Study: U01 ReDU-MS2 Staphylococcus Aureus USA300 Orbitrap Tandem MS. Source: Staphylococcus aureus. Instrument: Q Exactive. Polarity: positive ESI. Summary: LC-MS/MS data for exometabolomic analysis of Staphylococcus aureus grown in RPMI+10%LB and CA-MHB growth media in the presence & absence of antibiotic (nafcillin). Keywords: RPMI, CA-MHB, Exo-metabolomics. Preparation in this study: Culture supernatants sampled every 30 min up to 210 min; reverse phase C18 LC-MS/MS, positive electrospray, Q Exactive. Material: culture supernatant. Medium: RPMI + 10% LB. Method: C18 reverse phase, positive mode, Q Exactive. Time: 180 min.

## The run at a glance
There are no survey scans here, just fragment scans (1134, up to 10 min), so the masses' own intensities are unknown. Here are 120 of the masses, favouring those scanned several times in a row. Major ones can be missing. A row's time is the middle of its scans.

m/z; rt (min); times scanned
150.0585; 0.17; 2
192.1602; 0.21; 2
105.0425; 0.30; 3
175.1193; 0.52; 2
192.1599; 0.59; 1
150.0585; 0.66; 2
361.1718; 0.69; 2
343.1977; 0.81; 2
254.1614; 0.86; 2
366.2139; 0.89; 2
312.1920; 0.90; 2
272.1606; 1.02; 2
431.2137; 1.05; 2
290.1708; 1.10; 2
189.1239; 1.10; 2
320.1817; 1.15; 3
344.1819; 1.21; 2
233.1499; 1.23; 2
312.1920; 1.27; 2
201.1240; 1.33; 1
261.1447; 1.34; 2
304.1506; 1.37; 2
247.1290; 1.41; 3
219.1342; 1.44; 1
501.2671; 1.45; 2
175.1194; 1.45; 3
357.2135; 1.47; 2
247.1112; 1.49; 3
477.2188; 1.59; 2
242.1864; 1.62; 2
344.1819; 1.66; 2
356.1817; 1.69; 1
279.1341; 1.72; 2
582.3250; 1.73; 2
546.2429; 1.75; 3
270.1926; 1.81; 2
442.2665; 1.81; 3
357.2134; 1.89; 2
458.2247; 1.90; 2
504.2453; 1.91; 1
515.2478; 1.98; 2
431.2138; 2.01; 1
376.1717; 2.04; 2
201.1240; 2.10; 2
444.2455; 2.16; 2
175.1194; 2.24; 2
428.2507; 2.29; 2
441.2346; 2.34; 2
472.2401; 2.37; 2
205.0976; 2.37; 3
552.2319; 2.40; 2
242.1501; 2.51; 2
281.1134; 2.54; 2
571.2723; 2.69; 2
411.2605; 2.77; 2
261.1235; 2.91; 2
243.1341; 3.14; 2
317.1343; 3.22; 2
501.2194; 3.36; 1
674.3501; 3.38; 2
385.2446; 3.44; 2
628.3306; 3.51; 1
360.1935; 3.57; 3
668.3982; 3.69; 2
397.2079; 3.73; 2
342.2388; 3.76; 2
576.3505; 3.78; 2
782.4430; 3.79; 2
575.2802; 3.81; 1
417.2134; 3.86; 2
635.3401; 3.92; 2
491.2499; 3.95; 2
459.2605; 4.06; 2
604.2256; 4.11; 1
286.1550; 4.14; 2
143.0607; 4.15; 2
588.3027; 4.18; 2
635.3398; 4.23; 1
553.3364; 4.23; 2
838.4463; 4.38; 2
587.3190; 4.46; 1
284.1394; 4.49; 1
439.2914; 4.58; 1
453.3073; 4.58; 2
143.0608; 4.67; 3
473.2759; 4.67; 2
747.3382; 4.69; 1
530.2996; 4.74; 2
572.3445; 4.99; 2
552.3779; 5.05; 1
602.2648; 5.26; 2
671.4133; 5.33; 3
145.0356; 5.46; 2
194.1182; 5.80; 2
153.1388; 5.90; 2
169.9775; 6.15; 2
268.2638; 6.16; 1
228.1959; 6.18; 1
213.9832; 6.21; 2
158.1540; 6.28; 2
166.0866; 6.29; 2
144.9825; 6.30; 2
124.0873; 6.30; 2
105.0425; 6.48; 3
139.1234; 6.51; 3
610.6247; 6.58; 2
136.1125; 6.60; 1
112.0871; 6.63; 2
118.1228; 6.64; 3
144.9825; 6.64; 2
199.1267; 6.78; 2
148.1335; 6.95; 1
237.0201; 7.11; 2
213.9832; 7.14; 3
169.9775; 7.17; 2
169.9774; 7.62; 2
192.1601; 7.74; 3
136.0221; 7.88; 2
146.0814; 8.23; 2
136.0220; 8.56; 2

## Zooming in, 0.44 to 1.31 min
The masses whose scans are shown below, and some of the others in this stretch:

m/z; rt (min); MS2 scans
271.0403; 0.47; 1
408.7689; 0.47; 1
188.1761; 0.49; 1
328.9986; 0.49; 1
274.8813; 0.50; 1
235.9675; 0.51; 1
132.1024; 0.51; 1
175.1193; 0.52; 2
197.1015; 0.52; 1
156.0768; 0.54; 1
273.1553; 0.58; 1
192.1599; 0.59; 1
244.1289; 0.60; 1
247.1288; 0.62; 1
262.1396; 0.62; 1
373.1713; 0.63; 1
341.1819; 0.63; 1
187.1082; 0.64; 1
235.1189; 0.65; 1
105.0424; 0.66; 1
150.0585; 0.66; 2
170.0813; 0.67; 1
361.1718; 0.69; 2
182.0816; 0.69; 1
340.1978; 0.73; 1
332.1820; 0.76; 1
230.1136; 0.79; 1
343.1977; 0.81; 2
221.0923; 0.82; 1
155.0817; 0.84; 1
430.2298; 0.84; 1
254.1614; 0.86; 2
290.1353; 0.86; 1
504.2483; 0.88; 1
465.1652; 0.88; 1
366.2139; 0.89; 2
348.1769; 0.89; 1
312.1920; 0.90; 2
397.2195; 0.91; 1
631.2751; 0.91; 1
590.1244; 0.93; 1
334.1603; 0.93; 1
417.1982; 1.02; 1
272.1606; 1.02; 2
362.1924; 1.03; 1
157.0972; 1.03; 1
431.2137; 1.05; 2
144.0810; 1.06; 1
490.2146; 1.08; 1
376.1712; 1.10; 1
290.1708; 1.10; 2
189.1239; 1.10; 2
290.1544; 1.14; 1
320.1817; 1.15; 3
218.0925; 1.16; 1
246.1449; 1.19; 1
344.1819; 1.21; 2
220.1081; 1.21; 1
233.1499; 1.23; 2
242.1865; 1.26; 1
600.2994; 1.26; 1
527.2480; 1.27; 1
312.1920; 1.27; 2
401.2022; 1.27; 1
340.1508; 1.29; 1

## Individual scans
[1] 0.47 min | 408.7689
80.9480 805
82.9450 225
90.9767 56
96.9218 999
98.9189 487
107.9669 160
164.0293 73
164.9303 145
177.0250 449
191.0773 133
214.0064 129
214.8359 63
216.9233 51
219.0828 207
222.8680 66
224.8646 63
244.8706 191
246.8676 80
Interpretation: Likely inorganic or metal-containing ion.

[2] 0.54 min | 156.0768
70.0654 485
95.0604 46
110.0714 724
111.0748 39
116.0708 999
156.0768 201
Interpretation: The ion is C6H10N3O2+. Class: Carboxylic acids and derivatives.
Annotated peaks:
  70.0654 = C4H8N+ (C2H2N2O2 lost)
  95.0604 = C5H7N2+ (CH3NO2 lost)
  110.0714 = C5H8N3+ (CH2O2 lost)
  116.0708 = C5H10NO2+ (CN2 lost)
  156.0768 = C6H10N3O2+ (precursor)

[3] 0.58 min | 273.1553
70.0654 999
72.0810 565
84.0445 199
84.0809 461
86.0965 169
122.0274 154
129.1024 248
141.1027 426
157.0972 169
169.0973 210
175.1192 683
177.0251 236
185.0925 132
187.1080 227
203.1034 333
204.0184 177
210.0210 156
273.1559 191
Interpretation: Ranked ion formulas (unconfirmed): C11H21N4O4+ 0.87. If right, neutral C11H20N4O4, [M+H]+. Under C11H21N4O4+: assigned ions: 203.1034 C8H15N2O4+, 187.1080 C8H15N2O3+, 185.0925 C8H13N2O3+, 175.1192 C6H15N4O2+, 169.0973 C8H13N2O2+, 157.0972 C7H13N2O2+, 141.1027 C7H13N2O+, 129.1024 C6H13N2O+, 86.0965 C5H12N+, 84.0809 C5H10N+, 84.0445 C4H6NO+, 72.0810 C4H10N+, 70.0654 C4H8N+.

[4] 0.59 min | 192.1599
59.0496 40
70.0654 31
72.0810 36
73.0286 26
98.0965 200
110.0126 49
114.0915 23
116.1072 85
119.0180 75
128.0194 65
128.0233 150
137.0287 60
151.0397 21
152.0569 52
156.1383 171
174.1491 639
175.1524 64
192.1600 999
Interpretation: Ion C9H22NO3+, likely [M+H]+ of C9H21NO3; structure open.
Annotated peaks:
  59.0496 = C3H7O+ (C6H15NO2 lost)
  70.0654 = C4H8N+
  72.0810 = C4H10N+ (C5H12O3 lost)
  73.0286 = C3H5O2+
  98.0965 = C6H12N+
  116.1072 = C6H14NO+ (C3H8O2 lost)
  156.1383 = C9H18NO+ (2 H2O lost)
  174.1491 = C9H20NO2+ (H2O lost)
  192.1600 = C9H22NO3+ (precursor)

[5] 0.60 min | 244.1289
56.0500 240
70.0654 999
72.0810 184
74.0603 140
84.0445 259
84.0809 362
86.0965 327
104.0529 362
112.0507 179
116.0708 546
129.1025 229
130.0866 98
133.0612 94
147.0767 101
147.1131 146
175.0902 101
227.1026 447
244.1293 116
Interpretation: The ion is C10H18N3O4+.
Annotated peaks:
  56.0500 = C3H6N+ (C7H12N2O4 lost)
  70.0654 = C4H8N+ (C6H10N2O4 lost)
  72.0810 = C4H10N+ (C6H8N2O4 lost)
  74.0603 = C3H8NO+ (C7H10N2O3 lost)
  84.0445 = C4H6NO+ (C6H12N2O3 lost)
  84.0809 = C5H10N+ (C5H8N2O4 lost)
  86.0965 = C5H12N+ (C5H6N2O4 lost)
  112.0507 = C4H6N3O+ (C6H12O3 lost)
  116.0708 = C5H10NO2+ (C5H8N2O2 lost)
  129.1025 = C6H13N2O+ (C4H5NO3 lost)
  130.0866 = C6H12NO2+ (C4H6N2O2 lost)
  133.0612 = C4H9N2O3+ (C6H9NO lost)
  147.0767 = C5H11N2O3+ (C5H7NO lost)
  147.1131 = C6H15N2O2+ (C4H3NO2 lost)
  227.1026 = C10H15N2O4+ (NH3 lost)
  244.1293 = C10H18N3O4+ (precursor)

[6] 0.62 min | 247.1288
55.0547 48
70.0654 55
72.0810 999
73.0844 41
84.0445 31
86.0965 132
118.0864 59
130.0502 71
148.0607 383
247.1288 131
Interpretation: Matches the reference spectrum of Val-Glu. Formula C10H18N2O5, ion [M+H]+, structure OC(=O)C(CCC(=O)O)NC(=O)C(N)C(C)C. A positional isomer or stereoisomer could give the same spectrum.
Annotated peaks:
  55.0547 = C4H7+ (C6H12N2O5 lost)
  72.0810 = C4H10N+ valine immonium
  84.0445 = C4H6NO+ (C6H13NO4 lost)
  130.0502 = C5H8NO3+ (C5H11NO2 lost)
  148.0607 = C5H10NO4+ from *NC(CCC(=O)O)C(=O)O
  247.1288 = C10H19N2O5+ (precursor)

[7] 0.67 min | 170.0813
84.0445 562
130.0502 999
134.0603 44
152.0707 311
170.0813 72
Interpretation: The ion is C8H12NO3+.
Annotated peaks:
  84.0445 = C4H6NO+ (C4H6O2 lost)
  130.0502 = C5H8NO3+ (C3H4 lost)
  134.0603 = C8H8NO+ (2 H2O lost)
  152.0707 = C8H10NO2+ (H2O lost)
  170.0813 = C8H12NO3+ (precursor)

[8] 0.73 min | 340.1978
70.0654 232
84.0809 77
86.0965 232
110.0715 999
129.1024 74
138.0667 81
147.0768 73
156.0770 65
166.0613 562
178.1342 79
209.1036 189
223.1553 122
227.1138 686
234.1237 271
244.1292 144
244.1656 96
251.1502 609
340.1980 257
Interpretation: Tentatively CCC(C)C(N)C(=O)NC(Cc1cnc[nH]1)C(=O)NC(C)C(=O)O or a related isomer (C15H25N5O4, [M+H]+).
Chance of each structure for C15H25N5O4 [M+H]+:
  CCC(C)C(N)C(=O)NC(Cc1cnc[nH]1)C(=O)NC(C)C(=O)O (9%)
  CC(C)CC(N)C(=O)NC(Cc1cnc[nH]1)C(=O)NC(C)C(=O)O (5%)
  other (86%)
Annotated peaks:
  70.0654 = C4H8N+
  84.0809 = C5H10N+
  86.0965 = C5H12N+
  110.0715 = C5H8N3+
  129.1024 = C6H13N2O+
  138.0667 = C6H8N3O+
  147.0768 = C5H11N2O3+ (C10H15N3O lost)
  156.0770 = C6H10N3O2+ (C9H16N2O2 lost)
  166.0613 = C7H8N3O2+ (C8H18N2O2 lost)
  178.1342 = C10H16N3+ (C5H10N2O4 lost)
  209.1036 = C9H13N4O2+ (C6H13NO2 lost)
  223.1553 = C11H19N4O+ (C4H7NO3 lost)
  227.1138 = C9H15N4O3+ (C6H11NO lost)
  234.1237 = C12H16N3O2+ (C3H10N2O2 lost)
  244.1292 = C10H18N3O4+ (C5H8N2 lost)
  244.1656 = C11H22N3O3+ (C4H4N2O lost)
  251.1502 = C12H19N4O2+ (C3H7NO2 lost)
  340.1980 = C15H26N5O4+ (precursor)

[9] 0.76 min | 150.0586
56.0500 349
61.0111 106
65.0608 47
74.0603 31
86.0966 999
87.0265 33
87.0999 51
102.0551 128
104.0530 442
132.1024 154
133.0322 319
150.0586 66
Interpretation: The ion is C5H12NO2S+. Class: Carboxylic acids and derivatives.
Annotated peaks:
  56.0500 = C3H6N+ (C2H6O2S lost)
  61.0111 = C2H5S+ (C3H7NO2 lost)
  86.0966 = C5H12N+ (O2S lost)
  102.0551 = C4H8NO2+ (CH4S lost)
  104.0530 = C4H10NS+ (CH2O2 lost)
  133.0322 = C5H9O2S+ (NH3 lost)
  150.0586 = C5H12NO2S+ (precursor)

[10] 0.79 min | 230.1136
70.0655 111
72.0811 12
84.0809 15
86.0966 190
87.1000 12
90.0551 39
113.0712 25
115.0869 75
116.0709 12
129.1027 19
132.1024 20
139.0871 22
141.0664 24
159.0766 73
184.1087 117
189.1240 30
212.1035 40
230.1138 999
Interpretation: The ion is C9H16N3O4+.
Annotated peaks:
  70.0655 = C4H8N+ (C5H8N2O4 lost)
  72.0811 = C4H10N+ (C5H6N2O4 lost)
  84.0809 = C5H10N+ (C4H6N2O4 lost)
  86.0966 = C5H12N+ (C4H4N2O4 lost)
  90.0551 = C3H8NO2+ (C6H8N2O2 lost)
  113.0712 = C5H9N2O+ (C4H7NO3 lost)
  115.0869 = C5H11N2O+ (C4H5NO3 lost)
  116.0709 = C5H10NO2+ (C4H6N2O2 lost)
  129.1027 = C6H13N2O+ (C3H3NO3 lost)
  132.1024 = C6H14NO2+ (C3H2N2O2 lost)
  139.0871 = C7H11N2O+ (C2H5NO3 lost)
  141.0664 = C6H9N2O2+ (C3H7NO2 lost)
  159.0766 = C6H11N2O3+ (C3H5NO lost)
  184.1087 = C8H14N3O2+ (CH2O2 lost)
  212.1035 = C9H14N3O3+ (H2O lost)
  230.1138 = C9H16N3O4+ (precursor)

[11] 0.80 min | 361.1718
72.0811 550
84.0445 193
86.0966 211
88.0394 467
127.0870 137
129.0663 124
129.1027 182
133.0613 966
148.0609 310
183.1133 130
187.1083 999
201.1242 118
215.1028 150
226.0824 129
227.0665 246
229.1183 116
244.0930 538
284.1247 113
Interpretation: Ion C14H25N4O7+, likely [M+H]+ of C14H24N4O7; structure open.
Annotated peaks:
  72.0811 = C4H10N+
  84.0445 = C4H6NO+
  86.0966 = C5H12N+
  88.0394 = C3H6NO2+
  127.0870 = C6H11N2O+
  129.0663 = C5H9N2O2+
  129.1027 = C6H13N2O+
  133.0613 = C4H9N2O3+
  148.0609 = C5H10NO4+
  183.1133 = C9H15N2O2+ (C5H10N2O5 lost)
  187.1083 = C8H15N2O3+ (C6H10N2O4 lost)
  201.1242 = C9H17N2O3+ (C5H8N2O4 lost)
  215.1028 = C9H15N2O4+ (C5H10N2O3 lost)
  226.0824 = C9H12N3O4+ (C5H13NO3 lost)
  227.0665 = C9H11N2O5+ (C5H14N2O2 lost)
  229.1183 = C10H17N2O4+ (C4H8N2O3 lost)
  244.0930 = C9H14N3O5+ (C5H11NO2 lost)
  284.1247 = C12H18N3O5+ (C2H7NO2 lost)

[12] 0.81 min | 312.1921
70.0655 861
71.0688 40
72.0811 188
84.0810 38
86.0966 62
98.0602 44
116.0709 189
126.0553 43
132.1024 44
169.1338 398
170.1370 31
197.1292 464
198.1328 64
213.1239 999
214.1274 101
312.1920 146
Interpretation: Level 2: Val-pro-pro | C15H25N3O4 | [M+H]+ | C1CCN(C(=O)C(N)C(C)C)C1C(=O)N1CCCC1C(=O)O.
Annotated peaks:
  70.0655 = C4H8N+ pyrrolinium (proline/pyrrolidine immonium)
  72.0811 = C4H10N+ valine immonium
  116.0709 = C5H10NO2+ from *N1CCCC1C(=O)O
  169.1338 = C9H17N2O+ from *C1CCCN1C(=O)C(N)C(C)C
  197.1292 = C10H17N2O2+ from *C(=O)C1CCCN1C(=O)C(N)C(C)C
  213.1239 = C10H17N2O3+ from *N1CCCC1C(=O)N1CCCC1C(=O)O
  312.1920 = C15H26N3O4+ (precursor)

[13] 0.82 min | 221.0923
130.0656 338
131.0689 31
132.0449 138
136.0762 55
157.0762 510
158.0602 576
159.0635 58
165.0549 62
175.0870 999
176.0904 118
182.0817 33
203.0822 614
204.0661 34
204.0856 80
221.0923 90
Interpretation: Ion C11H13N2O3+, likely [M+H]+ of C11H12N2O3; structure open.
Chance of each structure for C11H12N2O3 [M+H]+:
  Oxindolylalanine, NC(CC1C(=O)Nc2ccccc21)C(=O)O (38%)
  2-amino-3-(3-hydroxyindol-3-yl)propanoic acid, NC(CC1(O)C=Nc2ccccc21)C(=O)O (6%)
  O=CC1CC2(O)c3ccccc3NC2(O)N1 (4%)
  other (52%)
Annotated peaks:
  130.0656 = C9H8N+ (C2H5NO3 lost)
  132.0449 = C8H6NO+ (C3H7NO2 lost)
  136.0762 = C8H10NO+ (C3H3NO2 lost)
  157.0762 = C10H9N2+ (CH2O2 + H2O lost)
  158.0602 = C10H8NO+ (CH5NO2 lost)
  165.0549 = C9H9O3+ (C2H4N2 lost)
  175.0870 = C10H11N2O+ (CH2O2 lost)
  203.0822 = C11H11N2O2+ (H2O lost)
  221.0923 = C11H13N2O3+ (precursor)

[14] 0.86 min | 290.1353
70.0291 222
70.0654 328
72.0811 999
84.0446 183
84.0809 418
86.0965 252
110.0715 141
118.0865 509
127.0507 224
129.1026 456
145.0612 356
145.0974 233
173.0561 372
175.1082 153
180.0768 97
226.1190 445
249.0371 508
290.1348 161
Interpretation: Ion C11H20N3O6+, likely [M+H]+ of C11H19N3O6; structure open.
Chance of each structure for C11H19N3O6 [M+H]+:
  Asp-Gly-Val, CC(C)C(NC(=O)CNC(=O)C(N)CC(=O)O)C(=O)O (14%)
  CC(C)C(NC(=O)CNC(=O)CC(N)C(=O)O)C(=O)O (in silico) (4%)
  other (82%)
Annotated peaks:
  70.0291 = C3H4NO+
  70.0654 = C4H8N+
  72.0811 = C4H10N+
  84.0446 = C4H6NO+
  84.0809 = C5H10N+
  86.0965 = C5H12N+
  110.0715 = C5H8N3+ (C6H12O6 lost)
  118.0865 = C5H12NO2+ (C6H8N2O4 lost)
  127.0507 = C5H7N2O2+ (C6H13NO4 lost)
  129.1026 = C6H13N2O+ (C5H7NO5 lost)
  145.0612 = C5H9N2O3+ (C6H11NO3 lost)
  145.0974 = C6H13N2O2+ (C5H7NO4 lost)
  173.0561 = C6H9N2O4+ (C5H11NO2 lost)
  175.1082 = C7H15N2O3+ (C4H5NO3 lost)
  180.0768 = C8H10N3O2+
  226.1190 = C10H16N3O3+ (CH2O2 + H2O lost)
  290.1348 = C11H20N3O6+ (precursor)

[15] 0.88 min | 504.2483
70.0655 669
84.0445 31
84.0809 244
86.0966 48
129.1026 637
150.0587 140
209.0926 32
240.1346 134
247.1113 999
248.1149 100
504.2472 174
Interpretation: The ion is C21H38N5O7S+.
Annotated peaks:
  70.0655 = C4H8N+
  84.0809 = C5H10N+
  86.0966 = C5H12N+
  129.1026 = C6H13N2O+
  150.0587 = C5H12NO2S+
  240.1346 = C11H18N3O3+
  504.2472 = C21H38N5O7S+ (precursor)

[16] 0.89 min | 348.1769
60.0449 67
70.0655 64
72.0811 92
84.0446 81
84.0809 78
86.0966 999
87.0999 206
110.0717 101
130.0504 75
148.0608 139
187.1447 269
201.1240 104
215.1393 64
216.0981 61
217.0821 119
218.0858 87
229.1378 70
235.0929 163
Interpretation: Ion C14H26N3O7+, likely [M+H]+ of C14H25N3O7; structure open.
Chance of each structure for C14H25N3O7 [M+H]+:
  Leu-Ser-Glu, CC(C)CC(N)C(=O)NC(CO)C(=O)NC(CCC(=O)O)C(=O)O (14%)
  other (86%)
Annotated peaks:
  60.0449 = C2H6NO+
  70.0655 = C4H8N+
  72.0811 = C4H10N+
  84.0446 = C4H6NO+
  84.0809 = C5H10N+
  86.0966 = C5H12N+
  110.0717 = C5H8N3+
  130.0504 = C5H8NO3+
  148.0608 = C5H10NO4+
  187.1447 = C9H19N2O2+ (C5H7NO5 lost)
  201.1240 = C9H17N2O3+ (C5H9NO4 lost)
  215.1393 = C10H19N2O3+ (C4H7NO4 lost)
  216.0981 = C8H14N3O4+ (C6H12O3 lost)
  217.0821 = C8H13N2O5+ (C6H13NO2 lost)
  235.0929 = C8H15N2O6+ (C6H11NO lost)

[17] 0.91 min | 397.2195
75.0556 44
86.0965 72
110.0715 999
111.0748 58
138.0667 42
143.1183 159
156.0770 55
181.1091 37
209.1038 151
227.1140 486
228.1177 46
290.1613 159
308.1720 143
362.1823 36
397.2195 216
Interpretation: Ion C17H29N6O5+, likely [M+H]+ of C17H28N6O5; structure open.
Chance of each structure for C17H28N6O5 [M+H]+:
  CC(C)CC(NC(=O)CN)C(=O)NC(Cc1cnc[nH]1)C(=O)NC(C)C(=O)O (in silico) (12%)
  CCC(C)C(NC(=O)CN)C(=O)NC(Cc1cnc[nH]1)C(=O)NC(C)C(=O)O (in silico) (10%)
  other (78%)
Annotated peaks:
  75.0556 = C2H7N2O+
  86.0965 = C5H12N+
  110.0715 = C5H8N3+
  138.0667 = C6H8N3O+
  143.1183 = C7H15N2O+
  156.0770 = C6H10N3O2+
  209.1038 = C9H13N4O2+ (C8H16N2O3 lost)
  227.1140 = C9H15N4O3+ (C8H14N2O2 lost)
  290.1613 = C14H20N5O2+ (C3H9NO3 lost)
  308.1720 = C14H22N5O3+ (C3H7NO2 lost)
  397.2195 = C17H29N6O5+ (precursor)

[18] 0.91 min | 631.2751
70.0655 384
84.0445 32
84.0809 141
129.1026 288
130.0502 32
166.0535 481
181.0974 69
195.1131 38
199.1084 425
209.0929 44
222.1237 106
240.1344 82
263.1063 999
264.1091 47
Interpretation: The ion is C26H43N6O10S+.
Annotated peaks:
  70.0655 = C4H8N+
  84.0809 = C5H10N+
  129.1026 = C6H13N2O+
  166.0535 = C5H12NO3S+
  181.0974 = C9H13N2O2+
  199.1084 = C9H15N2O3+
  209.0929 = C10H13N2O3+
  222.1237 = C11H16N3O2+
  240.1344 = C11H18N3O3+

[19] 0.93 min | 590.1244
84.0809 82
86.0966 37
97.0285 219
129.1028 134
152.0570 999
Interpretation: Ion C19H25N7O13P+, likely [M+H]+ of C19H24N7O13P; structure open. Class: Purine nucleotides.
Chance of each structure for C19H24N7O13P [M+H]+:
  Nc1nc2c(ncn2C2OC(CO)C(OP(=O)(O)OCC3OC(n4ccc(=O)[nH]c4=O)C(O)C3O)C2O)c(=O)[nH]1 (12%)
  N=c1nc(O)c2ncn(C3OC(COP(=O)(O)OC4C(O)C(CO)OC4n4ccc(O)nc4=O)C(O)C3O)c2[nH]1 (10%)
  Nc1nc2c(ncn2C2OC(COP(=O)(O)OC3C(CO)OC(n4ccc(=O)[nH]c4=O)C3O)C(O)C2O)c(=O)[nH]1 (4%)
  other (74%)
Annotated peaks:
  84.0809 = C5H10N+
  97.0285 = C5H5O2+
  129.1028 = C6H13N2O+
  152.0570 = C5H6N5O+

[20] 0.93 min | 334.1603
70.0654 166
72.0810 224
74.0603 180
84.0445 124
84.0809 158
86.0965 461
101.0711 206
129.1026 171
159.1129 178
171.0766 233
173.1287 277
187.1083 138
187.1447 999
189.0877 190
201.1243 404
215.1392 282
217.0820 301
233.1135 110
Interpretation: Ion C13H24N3O7+, likely [M+H]+ of C13H23N3O7; structure open.
Annotated peaks:
  70.0654 = C4H8N+
  72.0810 = C4H10N+
  74.0603 = C3H8NO+
  84.0445 = C4H6NO+
  84.0809 = C5H10N+
  86.0965 = C5H12N+
  101.0711 = C4H9N2O+
  129.1026 = C6H13N2O+
  159.1129 = C7H15N2O2+ (C6H9NO5 lost)
  171.0766 = C7H11N2O3+ (C6H13NO4 lost)
  173.1287 = C8H17N2O2+ (C5H7NO5 lost)
  187.1083 = C8H15N2O3+ (C5H9NO4 lost)
  187.1447 = C9H19N2O2+ (C4H5NO5 lost)
  189.0877 = C7H13N2O4+ (C6H11NO3 lost)
  201.1243 = C9H17N2O3+ (C4H7NO4 lost)
  215.1392 = C10H19N2O3+ (C3H5NO4 lost)
  217.0820 = C8H13N2O5+ (C5H11NO2 lost)
  233.1135 = C9H17N2O5+ (C4H7NO2 lost)

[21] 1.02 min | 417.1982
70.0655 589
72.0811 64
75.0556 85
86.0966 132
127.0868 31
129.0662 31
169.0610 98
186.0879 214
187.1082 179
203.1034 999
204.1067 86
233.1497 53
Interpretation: Ion C17H29N4O8+, likely [M+H]+ of C17H28N4O8; structure open.
Chance of each structure for C17H28N4O8 [M+H]+:
  CC(C)C(NC(=O)C(N)CC(=O)O)C(=O)N1CCCC1C(=O)NC(CO)C(=O)O (in silico) (16%)
  other (84%)
Annotated peaks:
  70.0655 = C4H8N+
  72.0811 = C4H10N+
  75.0556 = C2H7N2O+
  86.0966 = C5H12N+
  169.0610 = C7H9N2O3+
  186.0879 = C7H12N3O3+
  187.1082 = C8H15N2O3+
  203.1034 = C8H15N2O4+
  233.1497 = C10H21N2O4+ (C7H8N2O4 lost)

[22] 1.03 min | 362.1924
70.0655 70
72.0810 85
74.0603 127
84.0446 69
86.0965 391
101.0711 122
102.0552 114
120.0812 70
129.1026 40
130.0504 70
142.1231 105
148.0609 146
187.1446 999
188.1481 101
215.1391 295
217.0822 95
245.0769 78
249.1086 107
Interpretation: Ion C15H28N3O7+, likely [M+H]+ of C15H27N3O7; structure open.
Chance of each structure for C15H27N3O7 [M+H]+:
  Leu-Thr-Glu, CC(C)CC(N)C(=O)NC(C(=O)NC(CCC(=O)O)C(=O)O)C(C)O (12%)
  Ile-Thr-Glu, CCC(C)C(N)C(=O)NC(C(=O)NC(CCC(=O)O)C(=O)O)C(C)O (9%)
  other (79%)
Annotated peaks:
  70.0655 = C4H8N+
  72.0810 = C4H10N+
  74.0603 = C3H8NO+
  84.0446 = C4H6NO+
  86.0965 = C5H12N+
  101.0711 = C4H9N2O+
  102.0552 = C4H8NO2+
  120.0812 = C8H10N+
  129.1026 = C6H13N2O+
  130.0504 = C5H8NO3+
  142.1231 = C8H16NO+
  148.0609 = C5H10NO4+
  187.1446 = C9H19N2O2+ (C6H9NO5 lost)
  215.1391 = C10H19N2O3+ (C5H9NO4 lost)
  217.0822 = C8H13N2O5+ (C7H15NO2 lost)
  245.0769 = C9H13N2O6+ (C6H15NO lost)
  249.1086 = C9H17N2O6+ (C6H11NO lost)

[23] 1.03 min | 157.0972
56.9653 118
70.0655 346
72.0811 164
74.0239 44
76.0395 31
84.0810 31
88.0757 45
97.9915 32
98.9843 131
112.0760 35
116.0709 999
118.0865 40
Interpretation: The ion is C7H13N2O2+.
Annotated peaks:
  70.0655 = C4H8N+ (C3H5NO2 lost)
  72.0811 = C4H10N+ (C3H3NO2 lost)
  74.0239 = C2H4NO2+ (C5H9N lost)
  88.0757 = C4H10NO+ (C3H3NO lost)
  116.0709 = C5H10NO2+ (C2H3N lost)
  118.0865 = C5H12NO2+ (C2HN lost)

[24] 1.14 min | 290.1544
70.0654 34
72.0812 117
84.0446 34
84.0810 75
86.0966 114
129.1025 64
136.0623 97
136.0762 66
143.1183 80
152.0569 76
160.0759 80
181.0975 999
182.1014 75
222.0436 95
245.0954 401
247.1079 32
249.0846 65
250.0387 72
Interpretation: Small ions: 143.1183 C7H15N2O+, 129.1025 C6H13N2O+, 86.0966 C5H12N+, 84.0810 C5H10N+, 72.0812 C4H10N+.

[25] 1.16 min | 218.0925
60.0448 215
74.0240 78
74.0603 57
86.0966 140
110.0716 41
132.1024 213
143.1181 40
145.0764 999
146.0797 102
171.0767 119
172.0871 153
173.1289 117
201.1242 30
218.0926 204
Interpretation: Tentative composition C11H12N3O2+.
Chance of each structure for C11H11N3O2 [M+H]+:
  O=C(O)C1Cc2c([nH]c3ncccc23)CN1 (21%)
  other (79%)
Annotated peaks:
  60.0448 = C2H6NO+ (C9H6N2O lost)
  74.0240 = C2H4NO2+ (C9H8N2 lost)
  74.0603 = C3H8NO+ (C8H4N2O lost)
  110.0716 = C5H8N3+ (C6H4O2 lost)
  145.0764 = C9H9N2+ (C2H3NO2 lost)
  172.0871 = C10H10N3+ (CH2O2 lost)
  218.0926 = C11H12N3O2+ (precursor)

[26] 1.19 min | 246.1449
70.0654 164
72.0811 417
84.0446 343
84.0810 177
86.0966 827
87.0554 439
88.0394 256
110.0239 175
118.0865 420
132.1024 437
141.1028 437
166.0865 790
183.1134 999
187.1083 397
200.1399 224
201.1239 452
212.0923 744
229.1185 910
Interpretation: Ion C10H20N3O4+, likely [M+H]+ of C10H19N3O4; structure open.
Annotated peaks:
  70.0654 = C4H8N+ (C6H12N2O4 lost)
  72.0811 = C4H10N+ (C6H10N2O4 lost)
  84.0446 = C4H6NO+ (C6H14N2O3 lost)
  84.0810 = C5H10N+ (C5H10N2O4 lost)
  86.0966 = C5H12N+ (C5H8N2O4 lost)
  87.0554 = C3H7N2O+ (C7H13NO3 lost)
  88.0394 = C3H6NO2+ (C7H14N2O2 lost)
  110.0239 = C5H4NO2+
  118.0865 = C5H12NO2+ (C5H8N2O2 lost)
  132.1024 = C6H14NO2+ (C4H6N2O2 lost)
  141.1028 = C7H13N2O+ (C3H7NO3 lost)
  166.0865 = C9H12NO2+
  183.1134 = C9H15N2O2+ (CH5NO2 lost)
  187.1083 = C8H15N2O3+ (C2H5NO lost)
  200.1399 = C9H18N3O2+ (CH2O2 lost)
  201.1239 = C9H17N2O3+ (CH3NO lost)
  229.1185 = C10H17N2O4+ (NH3 lost)

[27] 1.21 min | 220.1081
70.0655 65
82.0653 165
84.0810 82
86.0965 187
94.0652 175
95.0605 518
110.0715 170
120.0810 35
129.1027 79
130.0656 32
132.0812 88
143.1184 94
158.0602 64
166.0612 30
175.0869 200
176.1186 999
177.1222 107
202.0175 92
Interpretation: Ion C11H14N3O2+, likely [M+H]+ of C11H13N3O2; structure open.
Annotated peaks:
  70.0655 = C4H8N+ (C7H6N2O2 lost)
  82.0653 = C5H8N+ (C6H6N2O2 lost)
  84.0810 = C5H10N+ (C6H4N2O2 lost)
  94.0652 = C6H8N+ (C5H6N2O2 lost)
  95.0605 = C5H7N2+ (C6H7NO2 lost)
  110.0715 = C5H8N3+ (C6H6O2 lost)
  132.0812 = C9H10N+ (C2H4N2O2 lost)
  158.0602 = C10H8NO+ (CH6N2O lost)
  175.0869 = C10H11N2O+ (CH3NO lost)
  176.1186 = C10H14N3+ (CO2 lost)

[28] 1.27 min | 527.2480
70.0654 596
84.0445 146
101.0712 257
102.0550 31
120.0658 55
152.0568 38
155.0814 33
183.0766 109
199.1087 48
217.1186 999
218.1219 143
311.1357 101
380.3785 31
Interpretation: Ion C22H35N6O9+, likely [M+H]+ of C22H34N6O9; structure open.
Chance of each structure for C22H34N6O9 [M+H]+:
  CC(NC(=O)C1CCC(=O)N1)C(=O)NC(CCC(N)=O)C(=O)N1CCCC1C(=O)NC(C(=O)O)C(C)O (in silico) (15%)
  other (85%)
Annotated peaks:
  70.0654 = C4H8N+
  84.0445 = C4H6NO+
  101.0712 = C4H9N2O+
  120.0658 = C4H10NO3+
  183.0766 = C8H11N2O3+
  199.1087 = C9H15N2O3+
  217.1186 = C9H17N2O4+
  311.1357 = C13H19N4O5+

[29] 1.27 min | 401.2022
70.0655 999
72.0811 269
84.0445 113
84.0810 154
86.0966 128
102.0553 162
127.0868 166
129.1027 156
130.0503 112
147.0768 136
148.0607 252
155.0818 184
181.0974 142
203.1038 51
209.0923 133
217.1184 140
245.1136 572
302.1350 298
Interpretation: Ion C17H29N4O7+, likely [M+H]+ of C17H28N4O7; structure open.
Chance of each structure for C17H28N4O7 [M+H]+:
  CC(C)C(N)C(=O)NCC(=O)N1CCCC1C(=O)NC(CCC(=O)O)C(=O)O (in silico) (17%)
  other (83%)
Annotated peaks:
  70.0655 = C4H8N+
  72.0811 = C4H10N+
  84.0445 = C4H6NO+
  84.0810 = C5H10N+
  86.0966 = C5H12N+
  102.0553 = C4H8NO2+
  127.0868 = C6H11N2O+
  129.1027 = C6H13N2O+
  130.0503 = C5H8NO3+
  147.0768 = C5H11N2O3+
  148.0607 = C5H10NO4+
  155.0818 = C7H11N2O2+
  181.0974 = C9H13N2O2+
  203.1038 = C8H15N2O4+ (C9H14N2O3 lost)
  209.0923 = C10H13N2O3+ (C7H16N2O4 lost)
  217.1184 = C9H17N2O4+ (C8H12N2O3 lost)
  245.1136 = C10H17N2O5+ (C7H12N2O2 lost)
  302.1350 = C12H20N3O6+ (C5H9NO lost)

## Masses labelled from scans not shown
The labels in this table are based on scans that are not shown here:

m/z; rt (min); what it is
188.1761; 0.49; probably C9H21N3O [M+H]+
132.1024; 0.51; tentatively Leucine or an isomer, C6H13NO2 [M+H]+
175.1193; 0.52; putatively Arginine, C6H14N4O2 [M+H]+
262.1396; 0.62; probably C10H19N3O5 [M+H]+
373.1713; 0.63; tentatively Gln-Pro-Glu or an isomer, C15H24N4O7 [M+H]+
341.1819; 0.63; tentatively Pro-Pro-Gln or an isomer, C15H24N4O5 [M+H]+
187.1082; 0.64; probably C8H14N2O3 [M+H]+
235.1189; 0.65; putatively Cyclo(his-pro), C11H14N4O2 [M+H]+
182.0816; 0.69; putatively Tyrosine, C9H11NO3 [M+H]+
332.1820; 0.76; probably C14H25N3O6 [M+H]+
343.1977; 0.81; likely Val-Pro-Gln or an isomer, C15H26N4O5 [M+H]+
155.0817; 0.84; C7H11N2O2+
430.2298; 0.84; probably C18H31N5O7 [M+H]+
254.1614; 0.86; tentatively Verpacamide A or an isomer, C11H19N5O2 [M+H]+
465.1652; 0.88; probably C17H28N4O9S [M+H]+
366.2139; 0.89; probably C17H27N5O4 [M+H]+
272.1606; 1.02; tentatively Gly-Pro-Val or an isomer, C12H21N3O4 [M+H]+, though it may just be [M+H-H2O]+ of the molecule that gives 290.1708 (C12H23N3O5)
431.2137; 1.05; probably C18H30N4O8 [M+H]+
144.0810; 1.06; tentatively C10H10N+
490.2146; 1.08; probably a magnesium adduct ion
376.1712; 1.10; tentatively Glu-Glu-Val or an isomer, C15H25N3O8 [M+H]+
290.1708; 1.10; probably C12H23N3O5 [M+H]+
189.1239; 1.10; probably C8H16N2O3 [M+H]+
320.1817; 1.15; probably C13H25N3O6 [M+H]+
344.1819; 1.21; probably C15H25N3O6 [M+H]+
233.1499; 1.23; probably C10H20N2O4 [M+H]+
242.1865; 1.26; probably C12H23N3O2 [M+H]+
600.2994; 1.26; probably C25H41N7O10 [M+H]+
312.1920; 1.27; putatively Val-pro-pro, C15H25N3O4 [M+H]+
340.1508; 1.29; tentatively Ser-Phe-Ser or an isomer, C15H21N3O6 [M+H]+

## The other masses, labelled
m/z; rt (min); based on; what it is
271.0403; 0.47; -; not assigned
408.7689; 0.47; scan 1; probably an inorganic or metal-containing ion
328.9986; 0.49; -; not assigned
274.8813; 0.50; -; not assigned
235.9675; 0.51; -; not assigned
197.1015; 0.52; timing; probably [M+Na]+ of the molecule that gives 175.1193 (putatively Arginine)
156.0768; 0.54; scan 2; C6H10N3O2+
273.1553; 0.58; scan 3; not assigned
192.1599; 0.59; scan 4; probably C9H21NO3 [M+H]+
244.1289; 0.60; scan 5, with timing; probably [M+H-H2O]+ of the molecule that gives 262.1396 (C10H19N3O5)
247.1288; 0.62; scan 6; putatively Val-Glu, C10H18N2O5 [M+H]+
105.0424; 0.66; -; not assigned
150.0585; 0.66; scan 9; C5H12NO2S+
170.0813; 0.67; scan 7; C8H12NO3+
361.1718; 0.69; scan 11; probably C14H24N4O7 [M+H]+
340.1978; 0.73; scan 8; tentatively CCC(C)C(N)C(=O)NC(Cc1cnc[nH]1)C(=O)NC(C)C(=O)O or an isomer, C15H25N5O4 [M+H]+
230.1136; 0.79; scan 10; C9H16N3O4+
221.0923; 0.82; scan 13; probably C11H12N2O3 [M+H]+
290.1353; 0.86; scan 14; probably C11H19N3O6 [M+H]+
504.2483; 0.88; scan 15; C21H38N5O7S+
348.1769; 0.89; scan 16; probably C14H25N3O7 [M+H]+
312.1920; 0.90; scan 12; putatively Val-pro-pro, C15H25N3O4 [M+H]+
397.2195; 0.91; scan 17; probably C17H28N6O5 [M+H]+
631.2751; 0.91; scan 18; C26H43N6O10S+
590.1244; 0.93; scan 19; probably C19H24N7O13P [M+H]+
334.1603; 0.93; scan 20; probably C13H23N3O7 [M+H]+
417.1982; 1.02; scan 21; probably C17H28N4O8 [M+H]+
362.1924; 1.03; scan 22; probably C15H27N3O7 [M+H]+
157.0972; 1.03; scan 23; C7H13N2O2+
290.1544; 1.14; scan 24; not assigned
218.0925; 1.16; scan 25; tentatively C11H12N3O2+
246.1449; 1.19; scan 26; probably C10H19N3O4 [M+H]+
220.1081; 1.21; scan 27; probably C11H13N3O2 [M+H]+
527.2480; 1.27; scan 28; probably C22H34N6O9 [M+H]+
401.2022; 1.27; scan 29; probably C17H28N4O7 [M+H]+

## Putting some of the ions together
- At 0.52 min, 2 masses probably come from one molecule, putatively Arginine (C6H14N4O2): 175.1193 [M+H]+ and 197.1015 [M+Na]+.
- At 0.62 min, 2 masses probably come from one molecule, C10H19N3O5: 262.1396 [M+H]+ and 244.1289 [M+H-H2O]+.